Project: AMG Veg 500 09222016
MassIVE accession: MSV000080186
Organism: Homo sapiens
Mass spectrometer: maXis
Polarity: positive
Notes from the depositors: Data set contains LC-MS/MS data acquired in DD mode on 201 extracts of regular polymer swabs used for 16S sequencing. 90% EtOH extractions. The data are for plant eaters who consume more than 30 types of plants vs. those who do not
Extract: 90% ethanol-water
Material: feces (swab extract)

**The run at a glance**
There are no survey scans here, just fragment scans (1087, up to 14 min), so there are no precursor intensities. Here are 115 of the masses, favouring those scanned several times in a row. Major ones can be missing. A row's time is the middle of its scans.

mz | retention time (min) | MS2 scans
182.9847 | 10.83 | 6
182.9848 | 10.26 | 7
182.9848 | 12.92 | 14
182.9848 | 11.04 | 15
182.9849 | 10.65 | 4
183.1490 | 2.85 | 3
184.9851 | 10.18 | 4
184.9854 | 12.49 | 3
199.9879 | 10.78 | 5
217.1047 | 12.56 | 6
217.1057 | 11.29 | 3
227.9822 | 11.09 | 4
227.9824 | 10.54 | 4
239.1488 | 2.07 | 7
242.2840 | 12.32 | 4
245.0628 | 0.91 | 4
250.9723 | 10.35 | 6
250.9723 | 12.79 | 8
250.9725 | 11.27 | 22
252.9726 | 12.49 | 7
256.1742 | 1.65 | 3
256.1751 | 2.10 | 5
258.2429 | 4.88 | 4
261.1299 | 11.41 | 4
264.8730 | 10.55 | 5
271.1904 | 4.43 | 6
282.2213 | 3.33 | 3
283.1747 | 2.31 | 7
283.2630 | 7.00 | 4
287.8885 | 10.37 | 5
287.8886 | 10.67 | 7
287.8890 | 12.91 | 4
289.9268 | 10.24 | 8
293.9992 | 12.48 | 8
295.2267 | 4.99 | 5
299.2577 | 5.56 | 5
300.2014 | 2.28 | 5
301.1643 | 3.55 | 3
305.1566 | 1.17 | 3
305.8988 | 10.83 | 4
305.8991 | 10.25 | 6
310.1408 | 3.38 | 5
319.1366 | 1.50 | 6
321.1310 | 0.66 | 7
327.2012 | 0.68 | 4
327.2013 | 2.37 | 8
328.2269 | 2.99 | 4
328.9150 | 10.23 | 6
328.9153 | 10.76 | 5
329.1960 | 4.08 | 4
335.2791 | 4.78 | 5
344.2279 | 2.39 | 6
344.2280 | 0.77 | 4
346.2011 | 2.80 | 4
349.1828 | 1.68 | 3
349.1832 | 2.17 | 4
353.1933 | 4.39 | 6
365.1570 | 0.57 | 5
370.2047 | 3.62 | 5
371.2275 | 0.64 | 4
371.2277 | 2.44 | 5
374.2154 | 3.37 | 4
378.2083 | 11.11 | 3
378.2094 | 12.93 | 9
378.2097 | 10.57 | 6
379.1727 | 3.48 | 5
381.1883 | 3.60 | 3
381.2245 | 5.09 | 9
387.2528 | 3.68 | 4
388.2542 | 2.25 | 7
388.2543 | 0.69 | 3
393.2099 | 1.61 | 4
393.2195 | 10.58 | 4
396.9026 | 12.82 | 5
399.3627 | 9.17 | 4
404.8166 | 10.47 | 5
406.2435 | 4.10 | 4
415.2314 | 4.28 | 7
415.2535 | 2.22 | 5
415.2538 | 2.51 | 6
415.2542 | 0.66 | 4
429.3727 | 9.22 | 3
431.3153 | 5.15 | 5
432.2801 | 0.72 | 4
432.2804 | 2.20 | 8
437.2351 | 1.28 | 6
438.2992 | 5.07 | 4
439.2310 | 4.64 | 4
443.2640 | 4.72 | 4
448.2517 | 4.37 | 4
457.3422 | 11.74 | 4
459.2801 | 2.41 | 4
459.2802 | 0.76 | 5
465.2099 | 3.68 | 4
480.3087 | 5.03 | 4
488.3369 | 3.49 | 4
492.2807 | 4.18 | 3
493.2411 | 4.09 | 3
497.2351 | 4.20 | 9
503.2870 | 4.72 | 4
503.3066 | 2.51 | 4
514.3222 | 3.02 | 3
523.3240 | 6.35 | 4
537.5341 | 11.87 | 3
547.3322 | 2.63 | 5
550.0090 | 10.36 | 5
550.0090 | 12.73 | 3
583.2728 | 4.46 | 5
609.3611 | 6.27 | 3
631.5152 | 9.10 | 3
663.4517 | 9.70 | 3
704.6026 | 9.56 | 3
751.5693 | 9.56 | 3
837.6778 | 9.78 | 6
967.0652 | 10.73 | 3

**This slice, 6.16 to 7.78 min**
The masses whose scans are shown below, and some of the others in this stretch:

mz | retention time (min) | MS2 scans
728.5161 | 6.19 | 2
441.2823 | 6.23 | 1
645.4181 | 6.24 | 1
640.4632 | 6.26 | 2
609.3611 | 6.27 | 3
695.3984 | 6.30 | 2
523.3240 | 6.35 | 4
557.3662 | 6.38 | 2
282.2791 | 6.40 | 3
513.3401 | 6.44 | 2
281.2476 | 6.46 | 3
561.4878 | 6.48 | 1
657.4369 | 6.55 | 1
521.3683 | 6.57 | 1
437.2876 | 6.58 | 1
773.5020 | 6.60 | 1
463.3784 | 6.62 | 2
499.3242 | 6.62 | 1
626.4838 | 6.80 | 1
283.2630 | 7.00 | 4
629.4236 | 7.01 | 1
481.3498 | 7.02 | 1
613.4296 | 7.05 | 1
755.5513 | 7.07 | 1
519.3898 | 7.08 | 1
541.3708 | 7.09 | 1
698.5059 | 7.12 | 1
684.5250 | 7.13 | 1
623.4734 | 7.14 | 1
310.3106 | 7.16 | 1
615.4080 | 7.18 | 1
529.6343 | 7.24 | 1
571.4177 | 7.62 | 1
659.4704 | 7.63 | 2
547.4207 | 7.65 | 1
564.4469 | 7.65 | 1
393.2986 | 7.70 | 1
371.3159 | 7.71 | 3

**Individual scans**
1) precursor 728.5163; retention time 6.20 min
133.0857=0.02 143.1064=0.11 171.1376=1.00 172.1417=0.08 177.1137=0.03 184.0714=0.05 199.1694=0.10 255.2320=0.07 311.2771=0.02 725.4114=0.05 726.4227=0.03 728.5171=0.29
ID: Ion C36H74NO13+, likely [M+NH4]+ of C36H70O13; structure open.
Possible structures for C36H70O13 [M+NH4]+ (probability):
0.45 CCCCCCCC(=O)OCCOCCOCCOCCOCCOCCOCCOCCOCCOCCOC(=O)CCCCCCC
0.15 CCCCCCCC(=O)OCCOCCOCCOCCOCCOCCOCCOCCOCCOCCOC(=O)C(CC)CCCC
0.04 CCCCC(CC)C(=O)OCCOCCOCCOCCOCCOCCOCCOCCOCCOCCOC(=O)C(CC)CCCC
0.36 not listed

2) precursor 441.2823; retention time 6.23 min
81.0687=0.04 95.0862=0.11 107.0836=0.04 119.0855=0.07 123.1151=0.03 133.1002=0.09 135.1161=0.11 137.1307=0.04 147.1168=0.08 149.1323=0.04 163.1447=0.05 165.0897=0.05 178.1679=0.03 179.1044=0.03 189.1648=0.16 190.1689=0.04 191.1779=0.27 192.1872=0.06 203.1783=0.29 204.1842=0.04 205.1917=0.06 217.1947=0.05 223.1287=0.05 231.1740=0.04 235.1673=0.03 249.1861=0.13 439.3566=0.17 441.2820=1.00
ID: Fragments with one fitting formula: 149.1323 C11H17+, 135.1161 C10H15+, 133.1002 C10H13+, 119.0855 C9H11+.

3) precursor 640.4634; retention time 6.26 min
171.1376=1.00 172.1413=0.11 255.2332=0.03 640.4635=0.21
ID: Ion C32H66NO11+, likely [M+NH4]+ of C32H62O11; structure open. Likely class: Fatty Acyls.
Possible structures for C32H62O11 [M+NH4]+ (probability):
0.49 CCCCCCCC(=O)OCCOCCOCCOCCOCCOCCOCCOCCOC(=O)CCCCCCC
0.05 CCCCCCCC(=O)OCCOCCOCCOCCOCCOCCOCCOCCOC(=O)C(CC)CCCC
0.46 not listed

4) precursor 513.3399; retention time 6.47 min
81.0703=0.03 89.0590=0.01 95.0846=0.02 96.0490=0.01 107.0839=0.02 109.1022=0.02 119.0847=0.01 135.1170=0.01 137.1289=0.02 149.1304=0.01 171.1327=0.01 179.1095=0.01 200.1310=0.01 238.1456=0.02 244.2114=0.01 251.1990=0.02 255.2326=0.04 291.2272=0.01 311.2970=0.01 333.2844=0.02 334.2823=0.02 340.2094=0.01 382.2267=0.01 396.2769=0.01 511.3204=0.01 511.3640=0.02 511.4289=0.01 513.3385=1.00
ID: Best ion formula, uncertain: C28H49O8+. This scan alone may not settle the call.

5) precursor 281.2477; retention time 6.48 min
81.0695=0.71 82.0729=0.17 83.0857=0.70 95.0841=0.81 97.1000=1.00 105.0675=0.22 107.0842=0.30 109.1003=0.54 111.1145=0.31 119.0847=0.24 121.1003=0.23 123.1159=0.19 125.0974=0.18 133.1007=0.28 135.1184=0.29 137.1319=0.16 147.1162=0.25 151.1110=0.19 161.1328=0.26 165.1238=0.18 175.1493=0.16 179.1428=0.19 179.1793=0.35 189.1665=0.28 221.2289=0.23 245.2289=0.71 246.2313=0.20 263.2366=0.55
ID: The ion is C18H33O2+. Likely class: Fatty Acyls.

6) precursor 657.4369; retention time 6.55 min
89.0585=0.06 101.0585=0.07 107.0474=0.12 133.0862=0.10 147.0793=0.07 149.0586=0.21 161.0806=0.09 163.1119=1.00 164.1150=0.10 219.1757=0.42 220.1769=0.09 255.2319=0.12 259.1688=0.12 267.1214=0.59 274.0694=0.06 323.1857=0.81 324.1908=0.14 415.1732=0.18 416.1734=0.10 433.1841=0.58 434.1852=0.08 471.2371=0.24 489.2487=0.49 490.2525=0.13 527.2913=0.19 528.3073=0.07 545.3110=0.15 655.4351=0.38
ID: Best ion formula, uncertain: C39H61O8+. This scan alone may not settle the call.

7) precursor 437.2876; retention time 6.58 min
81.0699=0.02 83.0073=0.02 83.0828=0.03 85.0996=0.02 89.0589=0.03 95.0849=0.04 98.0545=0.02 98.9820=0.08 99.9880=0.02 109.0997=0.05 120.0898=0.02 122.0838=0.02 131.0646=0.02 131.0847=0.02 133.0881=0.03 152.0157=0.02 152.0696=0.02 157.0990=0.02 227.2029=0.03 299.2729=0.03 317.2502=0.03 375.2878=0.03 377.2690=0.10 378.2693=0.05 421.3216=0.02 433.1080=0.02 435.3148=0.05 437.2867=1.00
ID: Best ion formula, uncertain: C23H42NaO6+. This scan alone may not settle the call.

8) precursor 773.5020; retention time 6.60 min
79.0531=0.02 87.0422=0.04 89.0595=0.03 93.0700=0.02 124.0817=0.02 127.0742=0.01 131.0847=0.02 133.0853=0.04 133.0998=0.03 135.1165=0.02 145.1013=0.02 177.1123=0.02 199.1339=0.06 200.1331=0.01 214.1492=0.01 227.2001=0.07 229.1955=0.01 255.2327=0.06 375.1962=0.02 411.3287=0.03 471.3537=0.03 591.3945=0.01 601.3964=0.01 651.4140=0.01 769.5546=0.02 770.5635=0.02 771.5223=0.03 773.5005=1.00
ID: Fragments with one fitting formula: 135.1165 C10H15+, 133.0853 C6H13O3+, 131.0847 C10H11+, 93.0700 C7H9+, 89.0595 C4H9O2+. Often a marker: 133.0853 (polyethylene glycol unit), 89.0595 (polyethylene glycol unit); isomers are possible.

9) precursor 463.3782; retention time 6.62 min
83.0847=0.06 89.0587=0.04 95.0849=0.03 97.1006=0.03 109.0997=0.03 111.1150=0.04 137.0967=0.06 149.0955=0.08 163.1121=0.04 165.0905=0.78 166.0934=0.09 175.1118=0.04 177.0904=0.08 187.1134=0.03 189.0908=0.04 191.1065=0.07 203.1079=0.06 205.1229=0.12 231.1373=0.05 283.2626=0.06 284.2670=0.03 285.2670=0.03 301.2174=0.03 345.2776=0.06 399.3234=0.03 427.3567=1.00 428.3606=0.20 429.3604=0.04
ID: The ion is C29H51O4+.

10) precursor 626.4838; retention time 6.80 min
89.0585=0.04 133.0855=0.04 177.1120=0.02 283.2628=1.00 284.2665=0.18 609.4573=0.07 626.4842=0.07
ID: Tentatively CCCCCCCCCCCCCCCC(=O)OCCOCCOCCOCCOCCOCCOCCOCCO or a related isomer (C32H64O10, [M+NH4]+). Likely class: Fatty Acyls.

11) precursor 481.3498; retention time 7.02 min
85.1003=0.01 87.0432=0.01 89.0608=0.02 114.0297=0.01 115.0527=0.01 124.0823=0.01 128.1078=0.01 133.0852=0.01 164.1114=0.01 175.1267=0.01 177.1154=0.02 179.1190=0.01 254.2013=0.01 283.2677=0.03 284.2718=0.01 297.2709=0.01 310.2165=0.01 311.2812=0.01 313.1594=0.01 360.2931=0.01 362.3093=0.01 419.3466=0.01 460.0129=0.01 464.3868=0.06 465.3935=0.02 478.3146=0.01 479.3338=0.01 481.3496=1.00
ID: Best ion formula, uncertain: C26H50NaO6+. This ion alone may not settle the call.

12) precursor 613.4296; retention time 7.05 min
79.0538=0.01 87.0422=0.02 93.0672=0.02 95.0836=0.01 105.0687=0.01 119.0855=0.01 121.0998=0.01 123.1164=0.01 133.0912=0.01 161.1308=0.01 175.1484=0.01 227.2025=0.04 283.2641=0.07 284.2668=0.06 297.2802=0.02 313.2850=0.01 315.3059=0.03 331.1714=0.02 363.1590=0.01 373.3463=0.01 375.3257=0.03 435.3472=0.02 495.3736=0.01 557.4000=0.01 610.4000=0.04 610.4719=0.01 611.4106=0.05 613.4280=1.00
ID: The ion is C32H62NaO9+. This scan alone may not settle the call.

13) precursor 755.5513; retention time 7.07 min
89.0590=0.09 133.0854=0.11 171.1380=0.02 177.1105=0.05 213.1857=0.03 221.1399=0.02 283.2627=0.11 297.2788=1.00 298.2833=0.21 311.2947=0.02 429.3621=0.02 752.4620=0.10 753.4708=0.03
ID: Fragments with one fitting formula: 133.0854 C6H13O3+, 89.0590 C4H9O2+.

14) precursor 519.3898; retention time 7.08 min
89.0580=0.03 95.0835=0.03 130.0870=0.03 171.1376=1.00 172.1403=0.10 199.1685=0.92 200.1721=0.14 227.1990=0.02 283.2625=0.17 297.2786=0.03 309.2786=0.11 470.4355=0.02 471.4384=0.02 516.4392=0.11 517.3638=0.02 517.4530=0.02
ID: Best ion formula, uncertain: C28H55O8+. This ion alone may not settle the call.

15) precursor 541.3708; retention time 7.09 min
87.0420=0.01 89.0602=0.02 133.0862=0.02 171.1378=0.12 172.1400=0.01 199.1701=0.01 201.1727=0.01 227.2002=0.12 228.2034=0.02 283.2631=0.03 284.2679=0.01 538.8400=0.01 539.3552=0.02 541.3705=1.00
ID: [M+Na]+ of C28H54O8; probably CCCCCCCCCCCCCCCCCC(=O)OCCOCCOCCOCCOCC(=O)O or a near isomer. Likely class: Carboxylic acids and derivatives. This scan alone may not settle the call.

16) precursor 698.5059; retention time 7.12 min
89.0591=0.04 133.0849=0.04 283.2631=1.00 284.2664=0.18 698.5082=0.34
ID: Best ion formula, uncertain: C35H72NO12+.

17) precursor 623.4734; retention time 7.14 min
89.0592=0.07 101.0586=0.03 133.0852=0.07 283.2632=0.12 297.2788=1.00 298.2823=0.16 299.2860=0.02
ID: Fragments with one fitting formula: 133.0852 C6H13O3+, 89.0592 C4H9O2+.

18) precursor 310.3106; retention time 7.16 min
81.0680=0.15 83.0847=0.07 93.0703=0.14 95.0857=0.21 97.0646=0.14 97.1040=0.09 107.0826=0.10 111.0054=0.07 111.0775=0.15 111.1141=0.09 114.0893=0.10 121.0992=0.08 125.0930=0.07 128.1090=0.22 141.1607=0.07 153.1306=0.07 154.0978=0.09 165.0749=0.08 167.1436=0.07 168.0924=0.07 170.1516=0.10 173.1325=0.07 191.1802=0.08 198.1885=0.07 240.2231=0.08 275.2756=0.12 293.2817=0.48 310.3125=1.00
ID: Losses from the precursor: NH3 to 293.2817. Fragments with one fitting formula: 97.0646 C6H9O+, 83.0847 C6H11+.

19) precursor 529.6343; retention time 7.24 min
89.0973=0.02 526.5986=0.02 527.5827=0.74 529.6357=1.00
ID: Likely inorganic or metal-containing ion.

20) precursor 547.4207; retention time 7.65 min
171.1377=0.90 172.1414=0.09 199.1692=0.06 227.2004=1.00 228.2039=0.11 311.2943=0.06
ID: Tentatively CCCCCCCCCCCC(=O)OCCOCCOCCOCCOCCOC(=O)CCCCCCC or a related isomer (C30H58O8, [M+H]+). Likely class: Glycerolipids.

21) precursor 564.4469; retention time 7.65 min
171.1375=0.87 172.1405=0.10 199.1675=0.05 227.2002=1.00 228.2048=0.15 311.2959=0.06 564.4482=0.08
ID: Elutes with scan 20, and the two masses fit one molecule, C30H58O8, as [M+H]+ there and [M+NH4]+ here. Tentatively CCCCCCCCCCCC(=O)OCCOCCOCCOCCOCCOC(=O)CCCCCCC or a related isomer (C30H58O8, [M+NH4]+). Likely class: Glycerolipids.

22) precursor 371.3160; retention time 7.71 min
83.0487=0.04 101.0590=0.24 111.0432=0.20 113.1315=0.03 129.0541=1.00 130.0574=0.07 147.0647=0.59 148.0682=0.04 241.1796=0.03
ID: C22H42O4, seen as [M+H]+. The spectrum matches Di(2-ethylhexyl) adipate, CCCCC(CC)COC(=O)CCCCC(=O)OCC(CC)CCCC (MSI level 2). Compound class: Lipids and lipid-like molecules / Fatty Acyls.

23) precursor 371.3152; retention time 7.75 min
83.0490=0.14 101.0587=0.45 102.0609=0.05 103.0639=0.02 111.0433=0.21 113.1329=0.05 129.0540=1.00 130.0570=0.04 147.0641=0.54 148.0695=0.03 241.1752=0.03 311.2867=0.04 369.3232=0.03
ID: Level 3: C22H42O4 | [M+H]+ | Di(2-ethylhexyl) adipate or isomer | CCCCC(CC)COC(=O)CCCCC(=O)OCC(CC)CCCC. Class: Lipids and lipid-like molecules > Fatty Acyls.

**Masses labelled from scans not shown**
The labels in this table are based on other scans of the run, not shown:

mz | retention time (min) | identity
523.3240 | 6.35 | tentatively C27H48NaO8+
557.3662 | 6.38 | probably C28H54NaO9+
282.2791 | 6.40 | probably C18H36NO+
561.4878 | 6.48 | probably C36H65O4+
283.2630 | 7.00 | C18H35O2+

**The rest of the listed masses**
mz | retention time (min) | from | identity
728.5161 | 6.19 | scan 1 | probably C36H70O13 [M+NH4]+
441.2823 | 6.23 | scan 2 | unknown
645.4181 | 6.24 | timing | probably [M+Na]+ of the molecule that gives 640.4632 (C32H62O11)
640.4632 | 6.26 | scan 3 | probably C32H62O11 [M+NH4]+
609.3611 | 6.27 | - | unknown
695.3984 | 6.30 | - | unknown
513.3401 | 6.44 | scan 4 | tentatively C28H49O8+
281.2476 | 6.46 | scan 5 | C18H33O2+
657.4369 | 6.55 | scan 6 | tentatively C39H61O8+
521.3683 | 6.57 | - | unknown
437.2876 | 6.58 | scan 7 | tentatively C23H42NaO6+
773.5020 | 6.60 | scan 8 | unknown
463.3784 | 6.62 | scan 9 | probably C29H51O4+
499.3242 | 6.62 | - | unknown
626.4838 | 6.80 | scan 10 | tentatively CCCCCCCCCCCCCCCC(=O)OCCOCCOCCOCCOCCOCCOCCOCCO or an isomer, C32H64O10 [M+NH4]+, usually a lab contaminant
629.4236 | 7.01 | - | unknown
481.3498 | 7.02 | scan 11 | tentatively C26H50NaO6+
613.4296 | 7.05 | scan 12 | probably C32H62NaO9+
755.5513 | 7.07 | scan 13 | unknown
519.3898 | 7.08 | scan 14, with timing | probably [M+H]+ of the molecule that gives 541.3708 (likely CCCCCCCCCCCCCCCCCC(=O)OCCOCCOCCOCCOCC(=O)O or an isomer), usually a lab contaminant
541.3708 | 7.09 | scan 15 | likely CCCCCCCCCCCCCCCCCC(=O)OCCOCCOCCOCCOCC(=O)O or an isomer, C28H54O8 [M+Na]+, usually a lab contaminant
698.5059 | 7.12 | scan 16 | tentatively C35H72NO12+
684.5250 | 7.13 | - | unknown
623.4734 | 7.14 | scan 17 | unknown
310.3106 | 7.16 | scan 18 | unknown
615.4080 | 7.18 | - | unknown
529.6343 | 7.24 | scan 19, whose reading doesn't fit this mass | unknown
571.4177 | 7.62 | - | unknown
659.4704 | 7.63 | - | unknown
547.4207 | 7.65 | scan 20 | tentatively CCCCCCCCCCCC(=O)OCCOCCOCCOCCOCCOC(=O)CCCCCCC or an isomer, C30H58O8 [M+H]+, usually a lab contaminant
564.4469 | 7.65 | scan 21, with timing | probably [M+NH4]+ of the molecule that gives 547.4207 (tentatively CCCCCCCCCCCC(=O)OCCOCCOCCOCCOCCOC(=O)CCCCCCC or an isomer), usually a lab contaminant
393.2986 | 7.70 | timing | probably [M+Na]+ of the molecule that gives 371.3159 (putatively Di(2-ethylhexyl) adipate), usually a lab contaminant
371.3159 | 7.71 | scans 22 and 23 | putatively Di(2-ethylhexyl) adipate, C22H42O4 [M+H]+, usually a lab contaminant

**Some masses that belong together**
- At 6.26 min, 2 masses probably come from one molecule, C32H62O11: 640.4632 [M+NH4]+ and 645.4181 [M+Na]+.
- At 7.09 min, 2 masses probably come from one molecule, likely CCCCCCCCCCCCCCCCCC(=O)OCCOCCOCCOCCOCC(=O)O or an isomer (C28H54O8), usually a lab contaminant: 541.3708 [M+Na]+ and 519.3898 [M+H]+.
- At 7.65 min, 2 masses probably come from one molecule, tentatively CCCCCCCCCCCC(=O)OCCOCCOCCOCCOCCOC(=O)CCCCCCC or an isomer (C30H58O8), usually a lab contaminant: 547.4207 [M+H]+ and 564.4469 [M+NH4]+.
- At 7.71 min, 2 masses probably come from one molecule, putatively Di(2-ethylhexyl) adipate (C22H42O4), usually a lab contaminant: 371.3159 [M+H]+ and 393.2986 [M+Na]+.